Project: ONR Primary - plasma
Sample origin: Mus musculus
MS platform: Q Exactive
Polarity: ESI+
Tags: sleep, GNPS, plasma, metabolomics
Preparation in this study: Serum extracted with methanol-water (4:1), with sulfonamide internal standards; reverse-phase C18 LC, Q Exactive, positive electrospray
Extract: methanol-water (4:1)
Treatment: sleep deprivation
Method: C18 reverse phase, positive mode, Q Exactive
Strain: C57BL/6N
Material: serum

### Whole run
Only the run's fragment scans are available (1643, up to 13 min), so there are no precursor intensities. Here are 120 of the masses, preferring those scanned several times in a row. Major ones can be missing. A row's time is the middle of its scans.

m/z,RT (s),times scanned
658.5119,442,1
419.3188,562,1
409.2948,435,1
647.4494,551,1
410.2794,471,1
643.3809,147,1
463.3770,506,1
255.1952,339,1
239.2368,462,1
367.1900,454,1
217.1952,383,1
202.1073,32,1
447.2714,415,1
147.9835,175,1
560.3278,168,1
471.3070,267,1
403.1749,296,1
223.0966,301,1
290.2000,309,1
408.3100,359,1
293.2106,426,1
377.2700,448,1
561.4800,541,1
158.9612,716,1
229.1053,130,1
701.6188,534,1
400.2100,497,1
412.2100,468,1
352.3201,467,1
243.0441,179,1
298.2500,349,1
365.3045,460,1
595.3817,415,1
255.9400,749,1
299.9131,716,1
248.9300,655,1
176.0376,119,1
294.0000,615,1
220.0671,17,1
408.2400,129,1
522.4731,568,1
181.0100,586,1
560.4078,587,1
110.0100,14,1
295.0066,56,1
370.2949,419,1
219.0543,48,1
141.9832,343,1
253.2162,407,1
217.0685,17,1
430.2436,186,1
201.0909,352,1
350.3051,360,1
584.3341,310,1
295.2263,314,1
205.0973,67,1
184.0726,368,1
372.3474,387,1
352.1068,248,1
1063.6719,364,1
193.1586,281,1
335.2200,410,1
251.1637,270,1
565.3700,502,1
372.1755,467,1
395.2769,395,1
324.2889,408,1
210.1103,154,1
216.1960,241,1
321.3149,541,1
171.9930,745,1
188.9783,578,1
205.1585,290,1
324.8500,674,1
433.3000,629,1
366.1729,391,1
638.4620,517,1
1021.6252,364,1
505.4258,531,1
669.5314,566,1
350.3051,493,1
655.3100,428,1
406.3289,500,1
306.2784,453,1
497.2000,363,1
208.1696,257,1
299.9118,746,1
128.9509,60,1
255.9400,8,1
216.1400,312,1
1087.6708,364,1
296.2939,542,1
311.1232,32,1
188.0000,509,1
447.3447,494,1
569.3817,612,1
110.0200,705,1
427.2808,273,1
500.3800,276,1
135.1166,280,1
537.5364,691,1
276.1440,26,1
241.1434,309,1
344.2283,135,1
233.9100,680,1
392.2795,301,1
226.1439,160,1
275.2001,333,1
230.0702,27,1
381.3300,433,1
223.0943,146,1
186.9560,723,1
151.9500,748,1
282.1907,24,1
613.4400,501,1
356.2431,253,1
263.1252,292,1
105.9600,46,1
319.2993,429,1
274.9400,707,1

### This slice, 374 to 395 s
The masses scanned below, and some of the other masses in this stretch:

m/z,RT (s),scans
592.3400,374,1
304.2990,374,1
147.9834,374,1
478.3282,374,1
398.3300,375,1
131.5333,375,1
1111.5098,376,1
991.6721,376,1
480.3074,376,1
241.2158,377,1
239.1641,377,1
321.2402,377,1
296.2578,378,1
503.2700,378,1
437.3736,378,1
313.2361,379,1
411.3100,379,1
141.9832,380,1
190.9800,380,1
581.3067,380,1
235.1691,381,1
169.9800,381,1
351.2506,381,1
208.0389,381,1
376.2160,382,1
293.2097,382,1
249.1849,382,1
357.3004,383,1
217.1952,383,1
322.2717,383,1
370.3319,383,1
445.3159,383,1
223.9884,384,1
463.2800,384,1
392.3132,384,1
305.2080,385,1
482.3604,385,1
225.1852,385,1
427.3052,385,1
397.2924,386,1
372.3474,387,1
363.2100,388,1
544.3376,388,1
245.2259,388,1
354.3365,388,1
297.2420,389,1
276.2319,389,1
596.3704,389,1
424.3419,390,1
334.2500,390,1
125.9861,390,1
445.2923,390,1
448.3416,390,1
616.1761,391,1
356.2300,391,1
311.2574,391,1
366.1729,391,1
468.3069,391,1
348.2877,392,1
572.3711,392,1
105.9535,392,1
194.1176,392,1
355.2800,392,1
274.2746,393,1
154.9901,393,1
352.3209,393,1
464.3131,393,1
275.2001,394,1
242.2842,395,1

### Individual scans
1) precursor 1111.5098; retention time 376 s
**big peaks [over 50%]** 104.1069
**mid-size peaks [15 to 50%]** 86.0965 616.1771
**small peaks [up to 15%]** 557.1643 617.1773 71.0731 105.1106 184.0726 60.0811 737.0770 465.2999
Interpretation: Fragments with one fitting formula: 104.1069 C5H14NO+, 86.0965 C5H12N+.

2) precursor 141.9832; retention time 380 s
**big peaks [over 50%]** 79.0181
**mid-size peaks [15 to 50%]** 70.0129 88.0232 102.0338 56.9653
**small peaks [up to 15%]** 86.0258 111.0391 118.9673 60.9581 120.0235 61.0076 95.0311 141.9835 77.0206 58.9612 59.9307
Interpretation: Fragments with one fitting formula: 79.0181 C5H3O+.

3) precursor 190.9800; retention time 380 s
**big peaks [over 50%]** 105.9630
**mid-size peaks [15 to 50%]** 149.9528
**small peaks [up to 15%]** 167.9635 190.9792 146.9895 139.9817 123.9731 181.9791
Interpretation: Reads as inorganic or metal-containing ion. Confidence 0.80.

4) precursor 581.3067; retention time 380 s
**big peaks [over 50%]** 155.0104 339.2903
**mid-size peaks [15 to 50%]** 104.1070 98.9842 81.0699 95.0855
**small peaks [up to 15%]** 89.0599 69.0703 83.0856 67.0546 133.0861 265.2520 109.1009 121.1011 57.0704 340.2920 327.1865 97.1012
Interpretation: A weak lead: LPI 18:1, C27H51O12P, [M+H-H2O]+. Confidence 0.52.
Assigned peaks: 57.0704 C4H9+; 67.0546 C5H7+; 69.0703 C5H9+; 81.0699 C6H9+; 83.0856 C6H11+; 89.0599 C4H9O2+; 95.0855 C7H11+; 97.1012 C7H13+; 98.9842 H4O4P+; 109.1009 C8H13+; 121.1011 C9H13+; 133.0861 C6H13O3+; 155.0104 C3H8O5P+; 265.2520 C18H33O+; 339.2903 C21H39O3+

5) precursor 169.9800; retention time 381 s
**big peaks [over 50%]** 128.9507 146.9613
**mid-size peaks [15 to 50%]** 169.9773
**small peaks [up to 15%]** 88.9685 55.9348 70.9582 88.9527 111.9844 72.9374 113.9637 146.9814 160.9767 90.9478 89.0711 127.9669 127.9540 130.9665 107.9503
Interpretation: Reads as inorganic or metal-containing ion. Confidence 0.80.

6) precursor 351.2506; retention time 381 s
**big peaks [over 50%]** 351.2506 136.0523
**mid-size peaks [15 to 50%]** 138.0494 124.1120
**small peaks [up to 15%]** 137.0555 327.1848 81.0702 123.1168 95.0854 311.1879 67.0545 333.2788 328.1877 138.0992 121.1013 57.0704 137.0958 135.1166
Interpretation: Likely formula C19H36O4 ([M+Na]+, ion C19H36NaO4+).

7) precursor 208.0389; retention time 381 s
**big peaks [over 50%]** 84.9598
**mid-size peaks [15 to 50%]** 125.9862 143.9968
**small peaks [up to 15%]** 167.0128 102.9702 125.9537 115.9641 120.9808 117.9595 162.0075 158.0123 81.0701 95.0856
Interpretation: Probably not a sample metabolite as such: calcium adduct ion, CaC7H10N3O2+. Confidence 0.80.

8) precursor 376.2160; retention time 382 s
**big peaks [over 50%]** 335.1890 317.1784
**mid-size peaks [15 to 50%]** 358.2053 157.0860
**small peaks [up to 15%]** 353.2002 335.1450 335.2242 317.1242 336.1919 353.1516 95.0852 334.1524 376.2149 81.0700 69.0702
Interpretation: Losses from the precursor: H2O to 358.2053. Fragments with one fitting formula: 157.0860 C8H13O3+. Formula candidates: C18H34NO5S+, score 0.32.

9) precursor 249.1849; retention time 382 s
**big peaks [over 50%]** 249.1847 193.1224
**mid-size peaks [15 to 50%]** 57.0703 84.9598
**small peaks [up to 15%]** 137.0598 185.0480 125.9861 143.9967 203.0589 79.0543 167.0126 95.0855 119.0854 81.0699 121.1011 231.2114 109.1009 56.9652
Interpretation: [M+H]+ of C16H24O2; a weak lead is 3',5'-Bis(tert-butyl)-4'-hydroxyacetophenone, CC(=O)c1cc(C(C)(C)C)c(O)c(C(C)(C)C)c1 or something close to it. Confidence 0.59.
Candidates for C16H24O2 [M+H]+, with the chance of each: 3',5'-Bis(tert-butyl)-4'-hydroxyacetophenone, CC(=O)c1cc(C(C)(C)C)c(O)c(C(C)(C)C)c1 (47%); not listed (53%)
Assigned peaks: 57.0703 C4H9+ (loss of C12H16O2); 79.0543 C6H7+ (loss of C10H18O2); 81.0699 C6H9+ (loss of C10H16O2); 95.0855 C7H11+ (loss of C9H14O2); 109.1009 C8H13+ (loss of C8H12O2); 119.0854 C9H11+ (loss of C7H14O2); 121.1011 C9H13+ (loss of C7H12O2); 137.0598 C8H9O2+ (loss of C8H16); 193.1224 C12H17O2+ (loss of C4H8); 249.1847 C16H25O2+ (precursor)

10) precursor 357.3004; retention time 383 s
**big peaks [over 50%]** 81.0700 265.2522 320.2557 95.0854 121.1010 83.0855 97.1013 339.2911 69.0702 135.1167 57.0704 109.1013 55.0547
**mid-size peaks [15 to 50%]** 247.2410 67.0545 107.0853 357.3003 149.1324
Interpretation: [M+H]+ of MG 18:1, C21H40O4. Confidence 0.94.
Assigned peaks: 55.0547 C4H7+; 57.0704 C4H9+; 67.0545 C5H7+; 69.0702 C5H9+; 81.0700 C6H9+; 83.0855 C6H11+; 95.0854 C7H11+; 97.1013 C7H13+; 107.0853 C8H11+; 109.1013 C8H13+; 121.1010 C9H13+; 135.1167 C10H15+; 149.1324 C11H17+; 247.2410 C18H31+; 265.2522 C18H33O+ (loss of C3H8O3); 357.3003 C21H41O4+ (precursor)

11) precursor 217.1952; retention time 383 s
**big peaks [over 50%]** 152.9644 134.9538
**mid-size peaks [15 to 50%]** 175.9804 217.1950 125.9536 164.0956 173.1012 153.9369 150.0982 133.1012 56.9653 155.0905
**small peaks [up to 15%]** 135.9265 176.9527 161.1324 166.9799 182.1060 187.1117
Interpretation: Best ion formula, uncertain: C16H25+. The call may need more than this one scan. Much of the strong signal is not assigned to this ion.

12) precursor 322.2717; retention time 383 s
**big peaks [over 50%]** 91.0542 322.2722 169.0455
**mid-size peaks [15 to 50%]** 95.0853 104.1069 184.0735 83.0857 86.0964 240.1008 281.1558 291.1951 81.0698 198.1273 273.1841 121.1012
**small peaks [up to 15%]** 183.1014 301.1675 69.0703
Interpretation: Fragments with one fitting formula: 121.1012 C9H13+, 104.1069 C5H14NO+, 95.0853 C7H11+, 91.0542 C7H7+, 86.0964 C5H12N+, 83.0857 C6H11+, 81.0698 C6H9+, 69.0703 C5H9+.

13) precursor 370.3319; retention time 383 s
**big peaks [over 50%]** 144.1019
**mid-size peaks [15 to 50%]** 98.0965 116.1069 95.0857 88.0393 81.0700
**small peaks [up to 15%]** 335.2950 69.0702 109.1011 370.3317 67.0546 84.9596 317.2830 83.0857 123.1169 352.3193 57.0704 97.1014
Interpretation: Likely formula C22H43NO3 ([M+H]+, ion C22H44NO3+). Confidence 0.87.
Assigned peaks: 67.0546 C5H7+; 69.0702 C5H9+; 81.0700 C6H9+; 88.0393 C3H6NO2+; 95.0857 C7H11+; 98.0965 C6H12N+; 109.1011 C8H13+; 116.1069 C6H14NO+; 144.1019 C7H14NO2+; 317.2830 C22H37O+ (loss of 2 H2O + NH3); 335.2950 C22H39O2+ (loss of H2O + NH3); 370.3317 C22H44NO3+ (precursor)

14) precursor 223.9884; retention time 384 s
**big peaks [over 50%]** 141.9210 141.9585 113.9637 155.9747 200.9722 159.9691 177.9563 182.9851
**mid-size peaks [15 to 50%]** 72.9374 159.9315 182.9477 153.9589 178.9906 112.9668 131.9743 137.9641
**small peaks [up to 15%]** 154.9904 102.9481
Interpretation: Reads as inorganic or metal-containing ion. Confidence 0.80.

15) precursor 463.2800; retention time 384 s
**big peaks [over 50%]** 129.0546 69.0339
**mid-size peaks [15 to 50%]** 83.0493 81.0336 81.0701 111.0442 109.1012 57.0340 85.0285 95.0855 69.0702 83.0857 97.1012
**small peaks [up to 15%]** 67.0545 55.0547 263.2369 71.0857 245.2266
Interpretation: Fragments with one fitting formula: 129.0546 C6H9O3+, 111.0442 C6H7O2+, 109.1012 C8H13+, 97.1012 C7H13+, 95.0855 C7H11+, 85.0285 C4H5O2+, 83.0857 C6H11+, 83.0493 C5H7O+, 81.0701 C6H9+, 81.0336 C5H5O+, 71.0857 C5H11+, 69.0702 C5H9+, 69.0339 C4H5O+, 67.0545 C5H7+, 57.0340 C3H5O+, 55.0547 C4H7+.

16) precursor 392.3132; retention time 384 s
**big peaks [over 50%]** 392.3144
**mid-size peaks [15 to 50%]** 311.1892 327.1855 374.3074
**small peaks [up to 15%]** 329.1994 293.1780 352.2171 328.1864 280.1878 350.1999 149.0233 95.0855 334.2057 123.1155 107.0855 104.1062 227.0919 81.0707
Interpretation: Comes out with scan 13, and the two masses fit one molecule, C22H43NO3, as [M+H]+ there and [M+Na]+ here. So this ion is probably C22H43NNaO3+.

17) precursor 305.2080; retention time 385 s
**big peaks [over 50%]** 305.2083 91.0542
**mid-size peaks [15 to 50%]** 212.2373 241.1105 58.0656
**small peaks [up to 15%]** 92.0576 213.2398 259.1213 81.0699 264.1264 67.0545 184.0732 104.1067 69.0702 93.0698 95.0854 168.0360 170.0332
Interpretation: Composition C17H30NaO3+; not identified further. Another ion of the same compound would help confirm this.

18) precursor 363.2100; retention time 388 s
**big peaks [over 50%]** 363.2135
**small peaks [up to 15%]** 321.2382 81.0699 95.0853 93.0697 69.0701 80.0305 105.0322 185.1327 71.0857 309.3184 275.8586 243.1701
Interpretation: Fragments with one fitting formula: 95.0853 C7H11+, 93.0697 C7H9+, 81.0699 C6H9+, 71.0857 C5H11+, 69.0701 C5H9+.

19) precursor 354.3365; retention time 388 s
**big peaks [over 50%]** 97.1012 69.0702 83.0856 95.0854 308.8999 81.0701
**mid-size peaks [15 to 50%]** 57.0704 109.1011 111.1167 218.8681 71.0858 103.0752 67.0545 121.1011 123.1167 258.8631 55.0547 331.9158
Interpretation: Composition C22H44NO2+; not identified further. Confidence 1.00.
Assigned peaks: 55.0547 C4H7+; 57.0704 C4H9+; 67.0545 C5H7+; 69.0702 C5H9+; 71.0858 C5H11+; 81.0701 C6H9+; 83.0856 C6H11+; 95.0854 C7H11+; 97.1012 C7H13+; 103.0752 C5H11O2+; 109.1011 C8H13+; 111.1167 C8H15+; 121.1011 C9H13+; 123.1167 C9H15+

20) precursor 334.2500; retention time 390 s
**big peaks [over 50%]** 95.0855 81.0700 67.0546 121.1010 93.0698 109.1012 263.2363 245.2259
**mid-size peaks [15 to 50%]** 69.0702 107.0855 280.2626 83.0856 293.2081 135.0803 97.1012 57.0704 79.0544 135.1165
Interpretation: Fragments with one fitting formula: 135.1165 C10H15+, 135.0803 C9H11O+, 121.1010 C9H13+, 109.1012 C8H13+, 107.0855 C8H11+, 97.1012 C7H13+, 95.0855 C7H11+, 93.0698 C7H9+, 83.0856 C6H11+, 81.0700 C6H9+, 79.0544 C6H7+, 69.0702 C5H9+, 67.0546 C5H7+, 57.0704 C4H9+. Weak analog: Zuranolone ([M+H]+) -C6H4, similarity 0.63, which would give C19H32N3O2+.

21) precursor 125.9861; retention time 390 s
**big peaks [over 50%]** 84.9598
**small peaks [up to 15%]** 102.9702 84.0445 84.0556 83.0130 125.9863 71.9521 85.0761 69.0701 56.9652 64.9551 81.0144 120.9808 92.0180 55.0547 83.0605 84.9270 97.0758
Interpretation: Reads as inorganic or metal-containing ion. Confidence 0.80.

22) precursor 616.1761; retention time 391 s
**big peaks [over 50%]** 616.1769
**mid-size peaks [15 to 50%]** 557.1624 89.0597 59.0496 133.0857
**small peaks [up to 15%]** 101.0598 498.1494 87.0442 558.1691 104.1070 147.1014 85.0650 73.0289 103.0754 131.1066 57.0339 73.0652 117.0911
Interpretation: Fragments with one fitting formula: 147.1014 C7H15O3+, 131.1066 C7H15O2+, 117.0911 C6H13O2+, 104.1070 C5H14NO+, 103.0754 C5H11O2+, 101.0598 C5H9O2+, 89.0597 C4H9O2+, 87.0442 C4H7O2+, 85.0650 C5H9O+, 73.0652 C4H9O+, 73.0289 C3H5O2+, 59.0496 C3H7O+, 57.0339 C3H5O+.

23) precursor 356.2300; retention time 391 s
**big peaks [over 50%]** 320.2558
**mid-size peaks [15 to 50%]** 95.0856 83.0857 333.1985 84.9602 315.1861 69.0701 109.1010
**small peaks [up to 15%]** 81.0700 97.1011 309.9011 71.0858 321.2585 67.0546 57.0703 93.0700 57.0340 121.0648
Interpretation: Fragments with one fitting formula: 109.1010 C8H13+, 97.1011 C7H13+, 95.0856 C7H11+, 93.0700 C7H9+, 83.0857 C6H11+, 81.0700 C6H9+, 71.0858 C5H11+, 69.0701 C5H9+, 67.0546 C5H7+, 57.0703 C4H9+.

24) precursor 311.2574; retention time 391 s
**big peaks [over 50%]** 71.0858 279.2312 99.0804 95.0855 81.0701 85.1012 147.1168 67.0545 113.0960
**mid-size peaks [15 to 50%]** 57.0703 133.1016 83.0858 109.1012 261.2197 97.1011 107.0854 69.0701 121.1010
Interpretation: A weak lead: FA 18:2;O methyl ester, C19H34O3, [M+H]+. Confidence 0.64.
Assigned peaks: 57.0703 C4H9+; 67.0545 C5H7+; 69.0701 C5H9+; 71.0858 C5H11+; 81.0701 C6H9+; 83.0858 C6H11+; 85.1012 C6H13+; 95.0855 C7H11+; 97.1011 C7H13+; 99.0804 C6H11O+; 107.0854 C8H11+; 109.1012 C8H13+; 113.0960 C7H13O+ (loss of C12H22O2); 121.1010 C9H13+ (loss of C10H22O3); 133.1016 C10H13+; 147.1168 C11H15+; 279.2312 C18H31O2+ (loss of CH4O)

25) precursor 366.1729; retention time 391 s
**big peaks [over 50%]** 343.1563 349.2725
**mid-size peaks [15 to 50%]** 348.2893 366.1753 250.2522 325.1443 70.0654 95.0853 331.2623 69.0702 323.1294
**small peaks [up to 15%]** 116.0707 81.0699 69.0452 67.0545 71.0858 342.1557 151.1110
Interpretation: Fragments with one fitting formula: 116.0707 C5H10NO2+, 95.0853 C7H11+, 81.0699 C6H9+, 71.0858 C5H11+, 70.0654 C4H8N+, 69.0702 C5H9+, 69.0452 C3H5N2+, 67.0545 C5H7+.

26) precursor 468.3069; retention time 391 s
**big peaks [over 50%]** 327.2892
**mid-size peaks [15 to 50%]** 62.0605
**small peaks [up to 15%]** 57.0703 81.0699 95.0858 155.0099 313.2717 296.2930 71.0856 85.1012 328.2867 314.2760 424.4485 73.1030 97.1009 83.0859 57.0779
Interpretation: lysophosphatidylethanolamine; LPE 17:0; C22H46NO7P; [M+H]+.
Assigned peaks: 57.0703 C4H9+; 62.0605 C2H8NO+; 71.0856 C5H11+; 81.0699 C6H9+; 83.0859 C6H11+; 85.1012 C6H13+; 95.0858 C7H11+; 97.1009 C7H13+; 155.0099 C3H8O5P+; 327.2892 C20H39O3+ (loss of C2H8NO4P)

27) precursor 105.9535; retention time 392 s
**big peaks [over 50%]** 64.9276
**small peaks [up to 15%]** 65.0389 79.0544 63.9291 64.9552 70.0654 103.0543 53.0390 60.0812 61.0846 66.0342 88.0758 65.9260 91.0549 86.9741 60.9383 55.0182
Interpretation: Unassigned.

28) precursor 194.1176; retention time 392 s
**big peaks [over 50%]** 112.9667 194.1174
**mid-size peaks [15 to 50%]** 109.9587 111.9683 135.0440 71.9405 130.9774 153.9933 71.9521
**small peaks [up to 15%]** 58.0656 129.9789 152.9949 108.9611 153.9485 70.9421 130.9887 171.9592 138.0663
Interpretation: Best ion formula, uncertain: C11H16NO2+. This scan alone may not settle the call. Much of the strong signal is not assigned to this ion.

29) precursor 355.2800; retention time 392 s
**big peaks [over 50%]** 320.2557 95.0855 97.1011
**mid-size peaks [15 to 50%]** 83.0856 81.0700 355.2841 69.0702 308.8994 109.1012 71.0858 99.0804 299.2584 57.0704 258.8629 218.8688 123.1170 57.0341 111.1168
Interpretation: Fragments with one fitting formula: 123.1170 C9H15+, 111.1168 C8H15+, 109.1012 C8H13+, 99.0804 C6H11O+, 97.1011 C7H13+, 95.0855 C7H11+, 83.0856 C6H11+, 81.0700 C6H9+, 71.0858 C5H11+, 69.0702 C5H9+, 57.0704 C4H9+, 57.0341 C3H5O+.

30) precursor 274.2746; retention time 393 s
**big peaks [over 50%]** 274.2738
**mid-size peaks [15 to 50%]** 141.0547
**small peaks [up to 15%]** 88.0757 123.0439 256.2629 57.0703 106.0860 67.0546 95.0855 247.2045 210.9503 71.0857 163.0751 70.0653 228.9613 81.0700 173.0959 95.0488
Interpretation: Composition C16H36NO2+; not identified further. Confidence 0.99.
Assigned peaks: 57.0703 C4H9+; 67.0546 C5H7+; 71.0857 C5H11+; 81.0700 C6H9+; 95.0855 C7H11+; 256.2629 C16H34NO+ (loss of H2O); 274.2738 C16H36NO2+ (precursor)

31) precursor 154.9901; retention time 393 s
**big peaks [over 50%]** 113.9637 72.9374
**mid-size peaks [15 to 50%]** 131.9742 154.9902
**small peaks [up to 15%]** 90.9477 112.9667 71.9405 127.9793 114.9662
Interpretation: Reads as inorganic or metal-containing ion. Confidence 0.80.

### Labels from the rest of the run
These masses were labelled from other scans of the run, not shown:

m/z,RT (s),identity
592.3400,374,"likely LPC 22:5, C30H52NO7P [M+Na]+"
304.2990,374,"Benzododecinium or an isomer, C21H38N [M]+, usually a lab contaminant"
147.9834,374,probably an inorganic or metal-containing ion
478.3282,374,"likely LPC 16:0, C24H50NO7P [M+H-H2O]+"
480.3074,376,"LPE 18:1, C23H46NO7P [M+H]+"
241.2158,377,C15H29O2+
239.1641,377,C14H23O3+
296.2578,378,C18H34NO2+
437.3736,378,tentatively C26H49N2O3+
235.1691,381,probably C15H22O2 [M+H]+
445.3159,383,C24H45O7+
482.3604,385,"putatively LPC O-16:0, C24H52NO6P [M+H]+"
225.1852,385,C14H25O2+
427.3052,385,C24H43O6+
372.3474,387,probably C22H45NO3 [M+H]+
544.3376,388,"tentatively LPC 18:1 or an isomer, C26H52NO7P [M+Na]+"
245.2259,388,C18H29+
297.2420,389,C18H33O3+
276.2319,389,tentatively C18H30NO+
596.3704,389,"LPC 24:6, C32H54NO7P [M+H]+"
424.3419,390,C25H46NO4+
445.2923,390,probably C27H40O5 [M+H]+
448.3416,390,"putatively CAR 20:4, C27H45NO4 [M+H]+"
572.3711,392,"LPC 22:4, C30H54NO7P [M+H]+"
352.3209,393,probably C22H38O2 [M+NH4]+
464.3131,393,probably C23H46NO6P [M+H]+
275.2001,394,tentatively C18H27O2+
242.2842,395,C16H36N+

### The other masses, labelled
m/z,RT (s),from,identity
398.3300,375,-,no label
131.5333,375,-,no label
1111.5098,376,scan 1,no label
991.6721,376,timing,probably [2M+H]+ of the molecule that gives 478.3282 (likely LPC 16:0)
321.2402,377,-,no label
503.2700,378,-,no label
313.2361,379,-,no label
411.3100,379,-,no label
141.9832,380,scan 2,no label
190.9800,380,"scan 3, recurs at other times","probably an inorganic or metal-containing ion (perhaps background, or a peak's tail)"
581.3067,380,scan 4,"tentatively LPI 18:1, C27H51O12P [M+H-H2O]+"
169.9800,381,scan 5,probably an inorganic or metal-containing ion
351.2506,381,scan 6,probably C19H36O4 [M+Na]+
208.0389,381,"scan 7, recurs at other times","probably a calcium adduct ion (perhaps background, or a peak's tail)"
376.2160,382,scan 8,no label
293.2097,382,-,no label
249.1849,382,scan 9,"tentatively 3',5'-Bis(tert-butyl)-4'-hydroxyacetophenone or an isomer, C16H24O2 [M+H]+, usually a lab contaminant"
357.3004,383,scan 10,"MG 18:1, C21H40O4 [M+H]+"
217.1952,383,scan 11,tentatively C16H25+ (the spectrum may be mixed)
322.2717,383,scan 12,no label
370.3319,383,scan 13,probably C22H43NO3 [M+H]+
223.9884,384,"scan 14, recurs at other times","probably an inorganic or metal-containing ion (perhaps background, or a peak's tail)"
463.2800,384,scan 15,no label
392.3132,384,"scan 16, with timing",probably [M+Na]+ of the molecule that gives 370.3319 (C22H43NO3)
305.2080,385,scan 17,probably C17H30NaO3+
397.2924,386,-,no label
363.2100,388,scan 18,no label
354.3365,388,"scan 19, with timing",probably [M+H-H2O]+ of the molecule that gives 372.3474 (C22H45NO3)
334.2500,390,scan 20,no label
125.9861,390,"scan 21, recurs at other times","probably an inorganic or metal-containing ion (perhaps background, or a peak's tail)"
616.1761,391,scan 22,no label
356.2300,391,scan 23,no label
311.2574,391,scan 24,"tentatively FA 18:2;O methyl ester, C19H34O3 [M+H]+"
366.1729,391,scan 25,no label
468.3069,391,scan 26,"LPE 17:0, C22H46NO7P [M+H]+"
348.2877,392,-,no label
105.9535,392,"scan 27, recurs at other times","no label (perhaps background, or a peak's tail)"
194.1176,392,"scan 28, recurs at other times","tentatively C11H16NO2+ (the spectrum may be mixed) (perhaps background, or a peak's tail)"
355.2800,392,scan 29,no label
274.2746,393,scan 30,C16H36NO2+
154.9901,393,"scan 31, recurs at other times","probably an inorganic or metal-containing ion (perhaps background, or a peak's tail)"

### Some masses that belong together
- At 374 s, 2 masses probably come from one molecule, likely LPC 16:0 (C24H50NO7P): 478.3282 [M+H-H2O]+ and 991.6721 [2M+H]+.
- At 383 s, 2 masses probably come from one molecule, C22H43NO3: 370.3319 [M+H]+ and 392.3132 [M+Na]+.
- At 387 s, 2 masses probably come from one molecule, C22H45NO3: 372.3474 [M+H]+ and 354.3365 [M+H-H2O]+.